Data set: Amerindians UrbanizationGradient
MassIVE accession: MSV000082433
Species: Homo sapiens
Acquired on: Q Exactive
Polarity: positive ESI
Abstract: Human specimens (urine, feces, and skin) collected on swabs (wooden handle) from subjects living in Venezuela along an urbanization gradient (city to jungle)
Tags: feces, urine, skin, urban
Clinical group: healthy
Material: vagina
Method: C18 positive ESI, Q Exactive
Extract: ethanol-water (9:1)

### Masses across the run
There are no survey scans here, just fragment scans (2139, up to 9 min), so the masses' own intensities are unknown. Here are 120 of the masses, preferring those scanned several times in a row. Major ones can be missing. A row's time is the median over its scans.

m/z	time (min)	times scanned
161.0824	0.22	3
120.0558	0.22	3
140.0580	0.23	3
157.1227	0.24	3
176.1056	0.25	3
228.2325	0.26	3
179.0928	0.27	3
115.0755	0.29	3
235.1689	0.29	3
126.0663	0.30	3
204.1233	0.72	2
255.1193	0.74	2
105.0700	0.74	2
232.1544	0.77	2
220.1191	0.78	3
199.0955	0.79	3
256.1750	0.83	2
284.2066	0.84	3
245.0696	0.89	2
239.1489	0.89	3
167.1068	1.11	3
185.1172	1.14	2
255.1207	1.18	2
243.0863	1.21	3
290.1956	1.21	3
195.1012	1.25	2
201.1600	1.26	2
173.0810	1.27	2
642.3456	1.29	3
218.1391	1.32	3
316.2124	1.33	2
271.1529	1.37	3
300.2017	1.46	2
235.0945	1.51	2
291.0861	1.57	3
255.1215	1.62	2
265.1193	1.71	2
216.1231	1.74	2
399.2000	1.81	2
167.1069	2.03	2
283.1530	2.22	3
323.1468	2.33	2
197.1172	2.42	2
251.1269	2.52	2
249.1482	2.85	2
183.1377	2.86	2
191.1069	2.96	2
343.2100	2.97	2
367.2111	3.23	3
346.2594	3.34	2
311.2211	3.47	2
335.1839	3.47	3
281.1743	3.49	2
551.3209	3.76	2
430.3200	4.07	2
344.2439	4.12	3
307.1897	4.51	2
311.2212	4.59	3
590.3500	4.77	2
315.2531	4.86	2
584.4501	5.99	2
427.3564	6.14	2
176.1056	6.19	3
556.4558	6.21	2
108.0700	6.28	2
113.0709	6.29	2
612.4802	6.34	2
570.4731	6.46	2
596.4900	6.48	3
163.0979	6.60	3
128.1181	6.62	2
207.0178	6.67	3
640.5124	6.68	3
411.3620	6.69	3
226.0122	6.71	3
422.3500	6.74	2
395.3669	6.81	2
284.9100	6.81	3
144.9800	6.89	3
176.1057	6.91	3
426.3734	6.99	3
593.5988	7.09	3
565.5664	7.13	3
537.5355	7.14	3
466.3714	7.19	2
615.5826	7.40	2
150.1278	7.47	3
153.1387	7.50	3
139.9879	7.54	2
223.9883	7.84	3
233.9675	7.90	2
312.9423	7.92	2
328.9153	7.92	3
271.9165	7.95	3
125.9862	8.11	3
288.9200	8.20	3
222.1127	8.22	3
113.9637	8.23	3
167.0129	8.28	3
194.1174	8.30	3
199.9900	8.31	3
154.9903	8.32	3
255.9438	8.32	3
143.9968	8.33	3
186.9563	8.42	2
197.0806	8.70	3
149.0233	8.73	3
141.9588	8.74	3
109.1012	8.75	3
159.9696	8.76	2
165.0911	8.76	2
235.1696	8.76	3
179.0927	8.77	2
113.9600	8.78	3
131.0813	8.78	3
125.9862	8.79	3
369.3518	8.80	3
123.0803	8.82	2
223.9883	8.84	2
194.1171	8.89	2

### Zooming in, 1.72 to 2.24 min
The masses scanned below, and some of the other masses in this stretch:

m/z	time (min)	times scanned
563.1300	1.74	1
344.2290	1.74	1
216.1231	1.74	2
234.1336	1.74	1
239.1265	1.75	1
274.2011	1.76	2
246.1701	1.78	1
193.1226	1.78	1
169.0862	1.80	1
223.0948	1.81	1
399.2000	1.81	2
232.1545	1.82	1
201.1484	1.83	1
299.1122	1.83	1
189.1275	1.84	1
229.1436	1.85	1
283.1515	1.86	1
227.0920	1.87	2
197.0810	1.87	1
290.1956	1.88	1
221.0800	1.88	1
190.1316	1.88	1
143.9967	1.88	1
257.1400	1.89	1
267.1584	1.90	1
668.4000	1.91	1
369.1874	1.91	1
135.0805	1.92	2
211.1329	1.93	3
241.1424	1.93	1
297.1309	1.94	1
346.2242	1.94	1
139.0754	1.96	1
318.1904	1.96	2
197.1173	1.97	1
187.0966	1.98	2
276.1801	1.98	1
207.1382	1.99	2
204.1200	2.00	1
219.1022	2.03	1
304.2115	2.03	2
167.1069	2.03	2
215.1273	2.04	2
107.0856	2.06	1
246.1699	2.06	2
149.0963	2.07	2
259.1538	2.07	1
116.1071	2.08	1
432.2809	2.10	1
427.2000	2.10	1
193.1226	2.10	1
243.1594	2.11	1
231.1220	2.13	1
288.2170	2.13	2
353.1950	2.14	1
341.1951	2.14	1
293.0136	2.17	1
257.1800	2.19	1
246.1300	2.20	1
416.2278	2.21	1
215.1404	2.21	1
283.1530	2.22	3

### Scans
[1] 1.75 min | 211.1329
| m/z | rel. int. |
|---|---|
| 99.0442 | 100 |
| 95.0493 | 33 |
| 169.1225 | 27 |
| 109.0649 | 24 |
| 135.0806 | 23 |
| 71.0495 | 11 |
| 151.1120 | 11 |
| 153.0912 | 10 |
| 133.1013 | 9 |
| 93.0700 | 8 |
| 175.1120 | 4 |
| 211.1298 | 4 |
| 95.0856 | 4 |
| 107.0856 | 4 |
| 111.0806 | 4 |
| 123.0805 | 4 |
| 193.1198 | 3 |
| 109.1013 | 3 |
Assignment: The ion is C12H19O3+. (p = 1.00).
Peak formulas, by exact mass: 71.0495 C4H7O+ | 93.0700 C7H9+ | 95.0493 C6H7O+ | 95.0856 C7H11+ | 99.0442 C5H7O2+ | 109.0649 C7H9O+ | 151.1120 C10H15O+ | 153.0912 C9H13O2+ | 169.1225 C10H17O2+ | 175.1120 C12H15O+

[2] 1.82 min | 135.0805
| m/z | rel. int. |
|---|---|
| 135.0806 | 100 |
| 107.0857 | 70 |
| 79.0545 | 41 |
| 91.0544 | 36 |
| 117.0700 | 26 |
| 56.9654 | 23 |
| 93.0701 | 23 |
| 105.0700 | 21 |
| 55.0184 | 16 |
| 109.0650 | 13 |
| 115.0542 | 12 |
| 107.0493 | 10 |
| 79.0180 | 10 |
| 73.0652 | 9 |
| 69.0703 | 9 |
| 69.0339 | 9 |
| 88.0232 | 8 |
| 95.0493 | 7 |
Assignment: The ion is C9H11O+. (p = 1.00).
Peak formulas, by exact mass: 55.0184 C3H3O+ | 69.0339 C4H5O+ | 69.0703 C5H9+ | 79.0180 C5H3O+ | 79.0545 C6H7+ | 91.0544 C7H7+ | 93.0701 C7H9+ | 95.0493 C6H7O+ | 105.0700 C8H9+ | 107.0493 C7H7O+ | 107.0857 C8H11+ | 109.0650 C7H9O+ | 117.0700 C9H9+

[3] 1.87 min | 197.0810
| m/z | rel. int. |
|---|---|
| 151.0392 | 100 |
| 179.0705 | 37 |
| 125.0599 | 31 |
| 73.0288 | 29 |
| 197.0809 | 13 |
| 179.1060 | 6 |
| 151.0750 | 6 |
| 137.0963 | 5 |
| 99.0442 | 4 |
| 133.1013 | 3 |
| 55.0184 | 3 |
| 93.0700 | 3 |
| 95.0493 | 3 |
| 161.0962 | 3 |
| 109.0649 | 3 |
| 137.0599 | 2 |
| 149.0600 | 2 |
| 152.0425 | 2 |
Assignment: The ion is C10H13O4+. (p = 1.00). Class: Organooxygen compounds.
Peak formulas, by exact mass: 73.0288 C3H5O2+ | 125.0599 C7H9O2+ | 151.0392 C8H7O3+ | 151.0750 C9H11O2+ | 179.0705 C10H11O3+ | 197.0809 C10H13O4+ (precursor)

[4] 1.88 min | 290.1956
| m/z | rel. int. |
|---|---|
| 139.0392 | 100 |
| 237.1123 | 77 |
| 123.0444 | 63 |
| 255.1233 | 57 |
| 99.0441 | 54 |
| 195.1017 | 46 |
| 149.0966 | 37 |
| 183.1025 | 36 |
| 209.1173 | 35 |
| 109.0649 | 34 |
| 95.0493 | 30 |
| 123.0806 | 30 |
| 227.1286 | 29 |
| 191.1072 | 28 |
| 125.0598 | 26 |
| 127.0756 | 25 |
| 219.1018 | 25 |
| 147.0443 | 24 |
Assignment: Ion formula probably C14H28NO5+. This scan alone may not settle the call. (p = 0.71).
Peak formulas, by exact mass: 95.0493 C6H7O+ | 99.0441 C5H7O2+ | 109.0649 C7H9O+ | 123.0444 C7H7O2+ | 125.0598 C7H9O2+ | 127.0756 C7H11O2+ | 139.0392 C7H7O3+ | 147.0443 C9H7O2+ | 149.0966 C10H13O+ | 191.1072 C12H15O2+ | 195.1017 C11H15O3+ | 209.1173 C12H17O3+ | 227.1286 C12H19O4+

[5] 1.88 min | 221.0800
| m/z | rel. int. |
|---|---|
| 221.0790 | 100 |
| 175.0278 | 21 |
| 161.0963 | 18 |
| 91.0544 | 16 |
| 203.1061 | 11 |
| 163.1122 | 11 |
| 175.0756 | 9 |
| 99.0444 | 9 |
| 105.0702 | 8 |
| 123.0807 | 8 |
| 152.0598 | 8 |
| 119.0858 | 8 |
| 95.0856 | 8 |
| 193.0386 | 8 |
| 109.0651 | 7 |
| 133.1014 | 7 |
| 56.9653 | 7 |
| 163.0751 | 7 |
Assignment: Ion formula probably C10H14NaO4+. This ion alone may not settle the call. (p = 0.71).
Peak formulas, by exact mass: 91.0544 C7H7+ | 95.0856 C7H11+ | 99.0444 C5H7O2+ | 105.0702 C8H9+ | 109.0651 C7H9O+ | 119.0858 C9H11+ | 163.0751 C10H11O2+ | 221.0790 C10H14NaO4+ (precursor)

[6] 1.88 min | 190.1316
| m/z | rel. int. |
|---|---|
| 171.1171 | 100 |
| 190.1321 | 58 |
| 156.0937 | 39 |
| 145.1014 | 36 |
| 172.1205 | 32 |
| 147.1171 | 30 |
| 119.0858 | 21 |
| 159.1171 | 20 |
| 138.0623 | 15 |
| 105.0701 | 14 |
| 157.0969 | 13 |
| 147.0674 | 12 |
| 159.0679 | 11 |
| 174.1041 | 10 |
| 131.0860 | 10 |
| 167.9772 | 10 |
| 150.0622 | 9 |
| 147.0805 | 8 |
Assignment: No formula scored well. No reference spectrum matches.

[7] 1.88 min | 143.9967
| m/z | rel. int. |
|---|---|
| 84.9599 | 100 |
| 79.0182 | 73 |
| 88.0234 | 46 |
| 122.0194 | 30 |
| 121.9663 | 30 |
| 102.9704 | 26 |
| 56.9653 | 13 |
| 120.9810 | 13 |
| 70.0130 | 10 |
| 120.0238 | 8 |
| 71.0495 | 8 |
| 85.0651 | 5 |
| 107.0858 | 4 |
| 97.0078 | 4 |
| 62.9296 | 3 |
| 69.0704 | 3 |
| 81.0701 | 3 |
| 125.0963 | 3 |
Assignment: Reads as inorganic or metal-containing ion. This scan alone may not settle the call. (p = 0.78)

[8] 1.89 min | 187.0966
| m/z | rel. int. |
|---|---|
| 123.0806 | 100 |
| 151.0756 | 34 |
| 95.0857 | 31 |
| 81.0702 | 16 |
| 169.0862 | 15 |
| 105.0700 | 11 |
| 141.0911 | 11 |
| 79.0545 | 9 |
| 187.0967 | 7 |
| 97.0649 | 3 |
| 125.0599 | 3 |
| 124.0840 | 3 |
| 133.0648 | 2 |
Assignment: C9H15O4+; most likely C9H14O4 as [M+H]+. No structure assigned. (p = 0.83).
Peak formulas, by exact mass: 79.0545 C6H7+ | 81.0702 C6H9+ | 95.0857 C7H11+ | 105.0700 C8H9+ | 141.0911 C8H13O2+ | 151.0756 C9H11O2+ | 169.0862 C9H13O3+ | 187.0967 C9H15O4+ (precursor)

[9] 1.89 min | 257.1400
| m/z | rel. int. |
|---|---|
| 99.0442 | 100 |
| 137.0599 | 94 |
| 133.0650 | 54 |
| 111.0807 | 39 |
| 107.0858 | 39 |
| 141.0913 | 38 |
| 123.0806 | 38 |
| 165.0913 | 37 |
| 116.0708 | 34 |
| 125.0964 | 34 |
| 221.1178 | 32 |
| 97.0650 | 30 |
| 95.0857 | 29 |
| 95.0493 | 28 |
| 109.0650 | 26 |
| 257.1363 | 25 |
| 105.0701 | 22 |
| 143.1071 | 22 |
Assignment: Fragments with one fitting formula: 107.0858 C8H11+, 105.0701 C8H9+, 95.0857 C7H11+. No formula scored well. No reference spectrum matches.

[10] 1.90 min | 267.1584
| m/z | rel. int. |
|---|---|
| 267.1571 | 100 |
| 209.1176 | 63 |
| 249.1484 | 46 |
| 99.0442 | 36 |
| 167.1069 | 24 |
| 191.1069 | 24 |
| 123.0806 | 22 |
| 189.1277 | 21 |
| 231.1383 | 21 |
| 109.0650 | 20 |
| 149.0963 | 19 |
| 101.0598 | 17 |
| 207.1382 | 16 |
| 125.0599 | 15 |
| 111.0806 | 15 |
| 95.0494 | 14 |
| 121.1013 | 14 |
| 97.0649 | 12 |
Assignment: The ion is C15H23O4+. (p = 1.00).
Peak formulas, by exact mass: 95.0494 C6H7O+ | 97.0649 C6H9O+ | 99.0442 C5H7O2+ | 101.0598 C5H9O2+ | 109.0650 C7H9O+ | 111.0806 C7H11O+ | 125.0599 C7H9O2+ | 149.0963 C10H13O+ | 167.1069 C10H15O2+ | 189.1277 C13H17O+ | 191.1069 C12H15O2+ | 207.1382 C13H19O2+ | 209.1176 C12H17O3+ | 231.1383 C15H19O2+ | 249.1484 C15H21O3+ | 267.1571 C15H23O4+ (precursor)

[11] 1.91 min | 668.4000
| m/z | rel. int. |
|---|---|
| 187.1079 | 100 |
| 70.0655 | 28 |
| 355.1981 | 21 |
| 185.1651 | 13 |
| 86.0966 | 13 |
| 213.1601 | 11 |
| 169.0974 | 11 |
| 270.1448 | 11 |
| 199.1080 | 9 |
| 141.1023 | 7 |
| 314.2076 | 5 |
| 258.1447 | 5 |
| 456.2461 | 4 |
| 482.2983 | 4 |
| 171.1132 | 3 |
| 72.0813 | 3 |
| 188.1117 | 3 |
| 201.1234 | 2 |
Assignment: Fragments with one fitting formula: 86.0966 C5H12N+, 70.0655 C4H8N+. Possible markers: 70.0655 (proline immonium). No formula scored well. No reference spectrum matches.

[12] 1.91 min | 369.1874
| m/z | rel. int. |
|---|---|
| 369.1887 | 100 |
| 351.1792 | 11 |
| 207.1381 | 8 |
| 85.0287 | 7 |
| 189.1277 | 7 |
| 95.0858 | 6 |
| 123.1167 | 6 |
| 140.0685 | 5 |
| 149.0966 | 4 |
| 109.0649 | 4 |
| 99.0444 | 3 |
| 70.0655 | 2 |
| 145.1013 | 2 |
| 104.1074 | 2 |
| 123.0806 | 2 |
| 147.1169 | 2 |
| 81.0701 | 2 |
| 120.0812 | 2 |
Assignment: Fragments with one fitting formula: 149.0966 C10H13O+, 147.1169 C11H15+, 145.1013 C11H13+, 123.1167 C9H15+, 120.0812 C8H10N+, 104.1074 C5H14NO+, 95.0858 C7H11+, 85.0287 C4H5O2+, 81.0701 C6H9+, 70.0655 C4H8N+. Possible markers: 104.1074 (choline), 70.0655 (proline immonium). No formula scored well. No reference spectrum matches.

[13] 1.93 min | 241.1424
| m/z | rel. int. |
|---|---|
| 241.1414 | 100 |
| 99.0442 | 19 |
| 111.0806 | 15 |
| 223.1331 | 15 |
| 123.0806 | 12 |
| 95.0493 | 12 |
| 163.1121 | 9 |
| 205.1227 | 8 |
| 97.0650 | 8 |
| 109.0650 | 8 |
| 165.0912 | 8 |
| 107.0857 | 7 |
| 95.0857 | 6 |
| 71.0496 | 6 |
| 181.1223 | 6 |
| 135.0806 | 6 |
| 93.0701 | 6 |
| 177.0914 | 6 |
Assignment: Neutral losses: H2O to 223.1331, C2H4O2 to 181.1223, C6H10O4 to 95.0857. Candidate ion formulas, none certain: C13H21O4+ 0.89. The first would be C13H20O4 as [M+H]+. Under C13H21O4+: assigned product ions: 223.1331 C13H19O3+, 205.1227 C13H17O2+, 181.1223 C11H17O2+, 177.0914 C11H13O2+, 165.0912 C10H13O2+, 163.1121 C11H15O+, 111.0806 C7H11O+, 109.0650 C7H9O+, 107.0857 C8H11+, 99.0442 C5H7O2+, 97.0650 C6H9O+, 95.0857 C7H11+, 95.0493 C6H7O+, 93.0701 C7H9+, 71.0496 C4H7O+. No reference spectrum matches.

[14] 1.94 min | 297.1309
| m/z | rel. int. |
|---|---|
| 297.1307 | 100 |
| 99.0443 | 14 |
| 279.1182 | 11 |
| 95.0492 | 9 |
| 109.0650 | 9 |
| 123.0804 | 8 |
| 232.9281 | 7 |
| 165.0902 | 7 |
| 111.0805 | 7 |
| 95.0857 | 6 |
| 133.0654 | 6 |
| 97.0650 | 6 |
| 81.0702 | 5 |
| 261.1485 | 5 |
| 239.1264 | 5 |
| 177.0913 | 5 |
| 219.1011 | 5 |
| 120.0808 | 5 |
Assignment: Neutral losses: C5H8O4 to 165.0902. Fragments with one fitting formula: 120.0808 C8H10N+, 95.0857 C7H11+, 81.0702 C6H9+. Possible markers: 120.0808 (phenylalanine immonium). No formula scored well. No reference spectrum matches.

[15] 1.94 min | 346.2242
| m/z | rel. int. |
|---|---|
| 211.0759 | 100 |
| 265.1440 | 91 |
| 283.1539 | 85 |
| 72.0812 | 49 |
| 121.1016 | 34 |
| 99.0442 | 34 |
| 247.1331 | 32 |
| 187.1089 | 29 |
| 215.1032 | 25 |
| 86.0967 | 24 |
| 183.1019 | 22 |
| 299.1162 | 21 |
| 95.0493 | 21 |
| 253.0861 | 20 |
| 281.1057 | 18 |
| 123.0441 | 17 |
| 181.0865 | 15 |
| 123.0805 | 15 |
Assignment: Ion formula probably C17H32NO6+. This scan alone may not settle the call. (p = 0.63).
Peak formulas, by exact mass: 72.0812 C4H10N+ | 86.0967 C5H12N+ | 95.0493 C6H7O+ | 99.0442 C5H7O2+ | 123.0441 C7H7O2+ | 181.0865 C10H13O3+ | 183.1019 C10H15O3+ | 247.1331 C15H19O3+ | 265.1440 C15H21O4+ | 283.1539 C15H23O5+

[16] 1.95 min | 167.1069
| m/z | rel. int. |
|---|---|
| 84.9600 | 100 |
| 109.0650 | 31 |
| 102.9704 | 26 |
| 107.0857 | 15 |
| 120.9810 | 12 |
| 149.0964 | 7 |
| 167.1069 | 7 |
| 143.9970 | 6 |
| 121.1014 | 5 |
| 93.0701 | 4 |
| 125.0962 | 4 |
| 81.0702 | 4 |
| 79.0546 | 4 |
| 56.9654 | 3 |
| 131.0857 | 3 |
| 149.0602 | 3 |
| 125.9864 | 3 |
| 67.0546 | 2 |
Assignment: C10H15O2+; most likely C10H14O2 as [M+H]+. No structure assigned. Much of the strong signal is not assigned to this ion.

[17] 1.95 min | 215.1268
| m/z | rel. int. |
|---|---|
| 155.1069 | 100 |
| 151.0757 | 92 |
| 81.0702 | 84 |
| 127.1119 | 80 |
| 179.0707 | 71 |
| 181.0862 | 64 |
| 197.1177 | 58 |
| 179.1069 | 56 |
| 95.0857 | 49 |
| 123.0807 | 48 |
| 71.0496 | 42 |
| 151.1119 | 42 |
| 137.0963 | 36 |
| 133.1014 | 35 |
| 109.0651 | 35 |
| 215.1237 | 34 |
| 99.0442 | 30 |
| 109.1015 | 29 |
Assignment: C11H19O4+; most likely C11H18O4 as [M+H]+. No structure assigned. (p = 0.96).
Peak formulas, by exact mass: 71.0496 C4H7O+ | 81.0702 C6H9+ | 95.0857 C7H11+ | 99.0442 C5H7O2+ | 109.0651 C7H9O+ | 109.1015 C8H13+ | 127.1119 C8H15O+ | 137.0963 C9H13O+ | 151.0757 C9H11O2+ | 151.1119 C10H15O+ | 155.1069 C9H15O2+ | 179.1069 C11H15O2+ | 181.0862 C10H13O3+ | 197.1177 C11H17O3+

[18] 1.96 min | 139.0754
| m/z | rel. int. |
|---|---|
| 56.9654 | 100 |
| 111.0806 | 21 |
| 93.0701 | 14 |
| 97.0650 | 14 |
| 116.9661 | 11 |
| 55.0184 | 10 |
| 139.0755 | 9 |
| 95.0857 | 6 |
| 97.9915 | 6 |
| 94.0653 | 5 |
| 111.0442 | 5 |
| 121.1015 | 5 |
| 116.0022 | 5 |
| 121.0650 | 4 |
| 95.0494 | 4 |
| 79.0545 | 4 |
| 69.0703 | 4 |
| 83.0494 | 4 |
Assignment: The ion is C8H11O2+. Much of the strong signal is not assigned to this ion.

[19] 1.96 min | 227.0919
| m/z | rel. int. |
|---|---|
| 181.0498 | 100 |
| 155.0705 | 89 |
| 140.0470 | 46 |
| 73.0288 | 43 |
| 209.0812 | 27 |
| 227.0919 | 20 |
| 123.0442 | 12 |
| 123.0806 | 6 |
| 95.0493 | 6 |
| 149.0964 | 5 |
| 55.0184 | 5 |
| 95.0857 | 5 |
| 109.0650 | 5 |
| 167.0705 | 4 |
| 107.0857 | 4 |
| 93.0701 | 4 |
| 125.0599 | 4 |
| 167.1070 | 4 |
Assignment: C11H15O5+; most likely C11H14O5 as [M+H]+. No structure assigned. (p = 0.98). Class: Organooxygen compounds.
Peak formulas, by exact mass: 55.0184 C3H3O+ | 73.0288 C3H5O2+ | 93.0701 C7H9+ | 95.0493 C6H7O+ | 95.0857 C7H11+ | 107.0857 C8H11+ | 109.0650 C7H9O+ | 123.0442 C7H7O2+ | 125.0599 C7H9O2+ | 140.0470 C7H8O3+• | 149.0964 C10H13O+ | 155.0705 C8H11O3+ | 167.0705 C9H11O3+ | 181.0498 C9H9O4+ | 209.0812 C11H13O4+ | 227.0919 C11H15O5+ (precursor)
Structure candidates for C11H14O5 [M+H]+, most likely first: COc1cc(C(=O)CCO)cc(OC)c1O, p=0.44 | COc1cc(C(=O)CCO)cc(CO)c1O, p=0.03 | other, p=0.53

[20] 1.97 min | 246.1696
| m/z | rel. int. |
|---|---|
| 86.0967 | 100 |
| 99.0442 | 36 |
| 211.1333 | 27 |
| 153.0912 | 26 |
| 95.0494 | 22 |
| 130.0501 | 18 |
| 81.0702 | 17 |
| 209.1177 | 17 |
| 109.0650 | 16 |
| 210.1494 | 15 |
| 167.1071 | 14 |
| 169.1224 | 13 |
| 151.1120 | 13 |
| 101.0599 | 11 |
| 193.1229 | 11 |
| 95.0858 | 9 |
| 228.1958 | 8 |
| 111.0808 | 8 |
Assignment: The ion is C12H24NO4+. (p = 0.98).
Peak formulas, by exact mass: 81.0702 C6H9+ | 95.0494 C6H7O+ | 95.0858 C7H11+ | 99.0442 C5H7O2+ | 101.0599 C5H9O2+ | 109.0650 C7H9O+ | 111.0808 C7H11O+ | 151.1120 C10H15O+ | 153.0912 C9H13O2+ | 167.1071 C10H15O2+ | 169.1224 C10H17O2+ | 193.1229 C12H17O2+ | 210.1494 C12H20NO2+ | 211.1333 C12H19O3+

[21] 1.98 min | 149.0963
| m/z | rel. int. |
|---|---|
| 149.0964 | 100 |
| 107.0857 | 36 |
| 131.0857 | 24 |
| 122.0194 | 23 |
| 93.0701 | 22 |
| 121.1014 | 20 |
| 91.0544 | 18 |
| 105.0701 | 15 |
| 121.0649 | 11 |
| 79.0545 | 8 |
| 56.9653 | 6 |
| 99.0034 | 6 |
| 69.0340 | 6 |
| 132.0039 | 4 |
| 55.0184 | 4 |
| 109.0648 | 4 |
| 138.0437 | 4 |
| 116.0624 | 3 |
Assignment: Comes out with scan 16, and the two masses fit one molecule, C10H14O2, as [M+H]+ there and [M+H-H2O]+ here. So this ion is probably C10H13O+.
Peak formulas, by exact mass: 55.0184 C3H3O+ | 69.0340 C4H5O+ | 79.0545 C6H7+ | 91.0544 C7H7+ | 93.0701 C7H9+ | 105.0701 C8H9+ | 107.0857 C8H11+ | 109.0648 C7H9O+ | 121.0649 C8H9O+ | 131.0857 C10H11+ | 149.0964 C10H13O+ (precursor)

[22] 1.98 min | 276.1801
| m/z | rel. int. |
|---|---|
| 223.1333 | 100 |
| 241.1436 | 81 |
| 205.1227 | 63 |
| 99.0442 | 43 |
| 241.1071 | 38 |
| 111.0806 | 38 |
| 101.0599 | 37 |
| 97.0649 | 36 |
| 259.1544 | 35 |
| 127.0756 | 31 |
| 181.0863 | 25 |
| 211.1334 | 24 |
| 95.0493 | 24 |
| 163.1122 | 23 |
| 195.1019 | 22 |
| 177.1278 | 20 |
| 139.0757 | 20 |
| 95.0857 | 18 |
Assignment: C13H26NO5+; most likely C13H22O5 as [M+NH4]+. No structure assigned. (p = 0.99).
Peak formulas, by exact mass: 95.0493 C6H7O+ | 95.0857 C7H11+ | 97.0649 C6H9O+ | 99.0442 C5H7O2+ | 101.0599 C5H9O2+ | 111.0806 C7H11O+ | 127.0756 C7H11O2+ | 139.0757 C8H11O2+ | 163.1122 C11H15O+ | 177.1278 C12H17O+ | 181.0863 C10H13O3+ | 195.1019 C11H15O3+ | 205.1227 C13H17O2+ | 211.1334 C12H19O3+ | 223.1333 C13H19O3+ | 241.1436 C13H21O4+ | 259.1544 C13H23O5+

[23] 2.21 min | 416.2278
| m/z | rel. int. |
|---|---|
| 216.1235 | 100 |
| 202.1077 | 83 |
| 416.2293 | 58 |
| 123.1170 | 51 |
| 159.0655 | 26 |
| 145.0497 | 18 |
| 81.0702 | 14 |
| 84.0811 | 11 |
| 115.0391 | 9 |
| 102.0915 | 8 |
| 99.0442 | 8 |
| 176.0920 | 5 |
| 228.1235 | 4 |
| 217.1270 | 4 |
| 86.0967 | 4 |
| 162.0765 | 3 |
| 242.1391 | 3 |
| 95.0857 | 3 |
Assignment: C20H34NO8+; most likely C20H33NO8 as [M+H]+. No structure assigned. (p = 0.95).
Peak formulas, by exact mass: 81.0702 C6H9+ | 84.0811 C5H10N+ | 99.0442 C5H7O2+ | 102.0915 C5H12NO+ | 115.0391 C5H7O3+ | 123.1170 C9H15+ | 145.0497 C6H9O4+ | 159.0655 C7H11O4+ | 176.0920 C7H14NO4+ | 202.1077 C9H16NO4+ | 216.1235 C10H18NO4+ | 416.2293 C20H34NO8+ (precursor)

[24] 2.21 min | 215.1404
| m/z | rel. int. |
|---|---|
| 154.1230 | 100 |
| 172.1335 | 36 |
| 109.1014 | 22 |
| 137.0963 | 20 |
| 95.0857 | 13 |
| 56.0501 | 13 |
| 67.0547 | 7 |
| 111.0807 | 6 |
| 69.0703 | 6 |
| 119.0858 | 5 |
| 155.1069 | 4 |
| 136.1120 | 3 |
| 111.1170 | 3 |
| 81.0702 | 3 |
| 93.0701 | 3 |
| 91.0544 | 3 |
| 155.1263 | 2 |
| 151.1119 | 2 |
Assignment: C10H19N2O3+; most likely C10H18N2O3 as [M+H]+. No structure assigned. (p = 0.93).
Peak formulas, by exact mass: 56.0501 C3H6N+ | 67.0547 C5H7+ | 69.0703 C5H9+ | 95.0857 C7H11+ | 109.1014 C8H13+ | 111.0807 C7H11O+ | 119.0858 C9H11+ | 137.0963 C9H13O+ | 154.1230 C9H16NO+ | 172.1335 C9H18NO2+
Structure candidates for C10H18N2O3 [M+H]+, most likely first: Dethiobiotin, CC1NC(=O)NC1CCCCCC(=O)O, p=0.38 | 2-[1-[(carbamoylamino)methyl]cyclohexyl]acetic acid, NC(=O)NCC1(CC(=O)O)CCCCC1, p=0.04 | other, p=0.58

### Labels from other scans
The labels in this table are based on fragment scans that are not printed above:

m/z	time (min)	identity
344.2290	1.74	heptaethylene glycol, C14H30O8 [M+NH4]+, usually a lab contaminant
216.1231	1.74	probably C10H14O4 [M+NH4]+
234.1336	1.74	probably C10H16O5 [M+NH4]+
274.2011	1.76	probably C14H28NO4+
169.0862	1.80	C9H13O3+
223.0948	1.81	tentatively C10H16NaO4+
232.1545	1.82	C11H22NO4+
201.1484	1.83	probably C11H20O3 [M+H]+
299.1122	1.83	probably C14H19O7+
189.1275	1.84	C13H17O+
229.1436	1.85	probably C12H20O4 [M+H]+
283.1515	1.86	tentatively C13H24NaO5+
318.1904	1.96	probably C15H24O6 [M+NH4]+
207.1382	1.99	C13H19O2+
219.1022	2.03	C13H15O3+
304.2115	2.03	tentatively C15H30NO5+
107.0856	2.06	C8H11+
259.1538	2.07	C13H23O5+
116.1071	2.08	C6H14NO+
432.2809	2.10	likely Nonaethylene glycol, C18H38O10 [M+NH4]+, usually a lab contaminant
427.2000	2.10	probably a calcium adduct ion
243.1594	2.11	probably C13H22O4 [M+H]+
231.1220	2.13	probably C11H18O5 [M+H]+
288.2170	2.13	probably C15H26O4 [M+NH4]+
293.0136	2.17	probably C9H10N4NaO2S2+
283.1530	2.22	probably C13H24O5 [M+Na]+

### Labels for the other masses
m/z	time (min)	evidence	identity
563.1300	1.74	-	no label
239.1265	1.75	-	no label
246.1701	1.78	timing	probably [M+NH4]+ of the molecule that gives 229.1436 (C12H20O4)
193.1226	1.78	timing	probably [M+H-2H2O]+ of the molecule that gives 229.1436 (C12H20O4)
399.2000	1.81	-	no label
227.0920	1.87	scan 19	probably C11H14O5 [M+H]+
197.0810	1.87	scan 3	C10H13O4+
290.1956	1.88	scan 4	tentatively C14H28NO5+
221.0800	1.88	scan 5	tentatively C10H14NaO4+
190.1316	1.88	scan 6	no label
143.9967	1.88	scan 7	probably an inorganic or metal-containing ion
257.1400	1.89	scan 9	no label
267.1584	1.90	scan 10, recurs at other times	C15H23O4+ (perhaps background, or a peak's tail)
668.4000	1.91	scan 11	no label
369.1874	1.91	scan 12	no label
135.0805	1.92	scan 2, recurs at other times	C9H11O+ (perhaps background, or a peak's tail)
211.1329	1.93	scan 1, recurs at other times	C12H19O3+ (perhaps background, or a peak's tail)
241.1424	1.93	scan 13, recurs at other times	no label (perhaps background, or a peak's tail)
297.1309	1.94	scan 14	no label
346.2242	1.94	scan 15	tentatively C17H32NO6+
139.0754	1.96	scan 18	probably C8H11O2+ (the spectrum may be mixed)
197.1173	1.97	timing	probably [M+H-H2O]+ of the molecule that gives 215.1273 (C11H18O4)
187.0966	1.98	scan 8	probably C9H14O4 [M+H]+
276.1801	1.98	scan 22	probably C13H22O5 [M+NH4]+
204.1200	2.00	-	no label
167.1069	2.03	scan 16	probably C10H14O2 [M+H]+ (the spectrum may be mixed)
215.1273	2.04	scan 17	probably C11H18O4 [M+H]+
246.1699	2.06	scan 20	C12H24NO4+
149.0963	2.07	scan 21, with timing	probably [M+H-H2O]+ of the molecule that gives 167.1069 (C10H14O2)
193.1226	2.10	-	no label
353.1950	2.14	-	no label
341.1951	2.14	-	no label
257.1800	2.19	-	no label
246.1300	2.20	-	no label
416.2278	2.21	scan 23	probably C20H33NO8 [M+H]+
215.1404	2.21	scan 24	probably C10H18N2O3 [M+H]+

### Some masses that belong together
- At 1.85 min, 3 masses probably come from one molecule, C12H20O4: 229.1436 [M+H]+, 246.1701 [M+NH4]+ and 193.1226 [M+H-2H2O]+.
- At 2.03 min, 2 masses probably come from one molecule, C10H14O2: 167.1069 [M+H]+ and 149.0963 [M+H-H2O]+.
- At 2.04 min, 2 masses probably come from one molecule, C11H18O4: 215.1273 [M+H]+ and 197.1173 [M+H-H2O]+.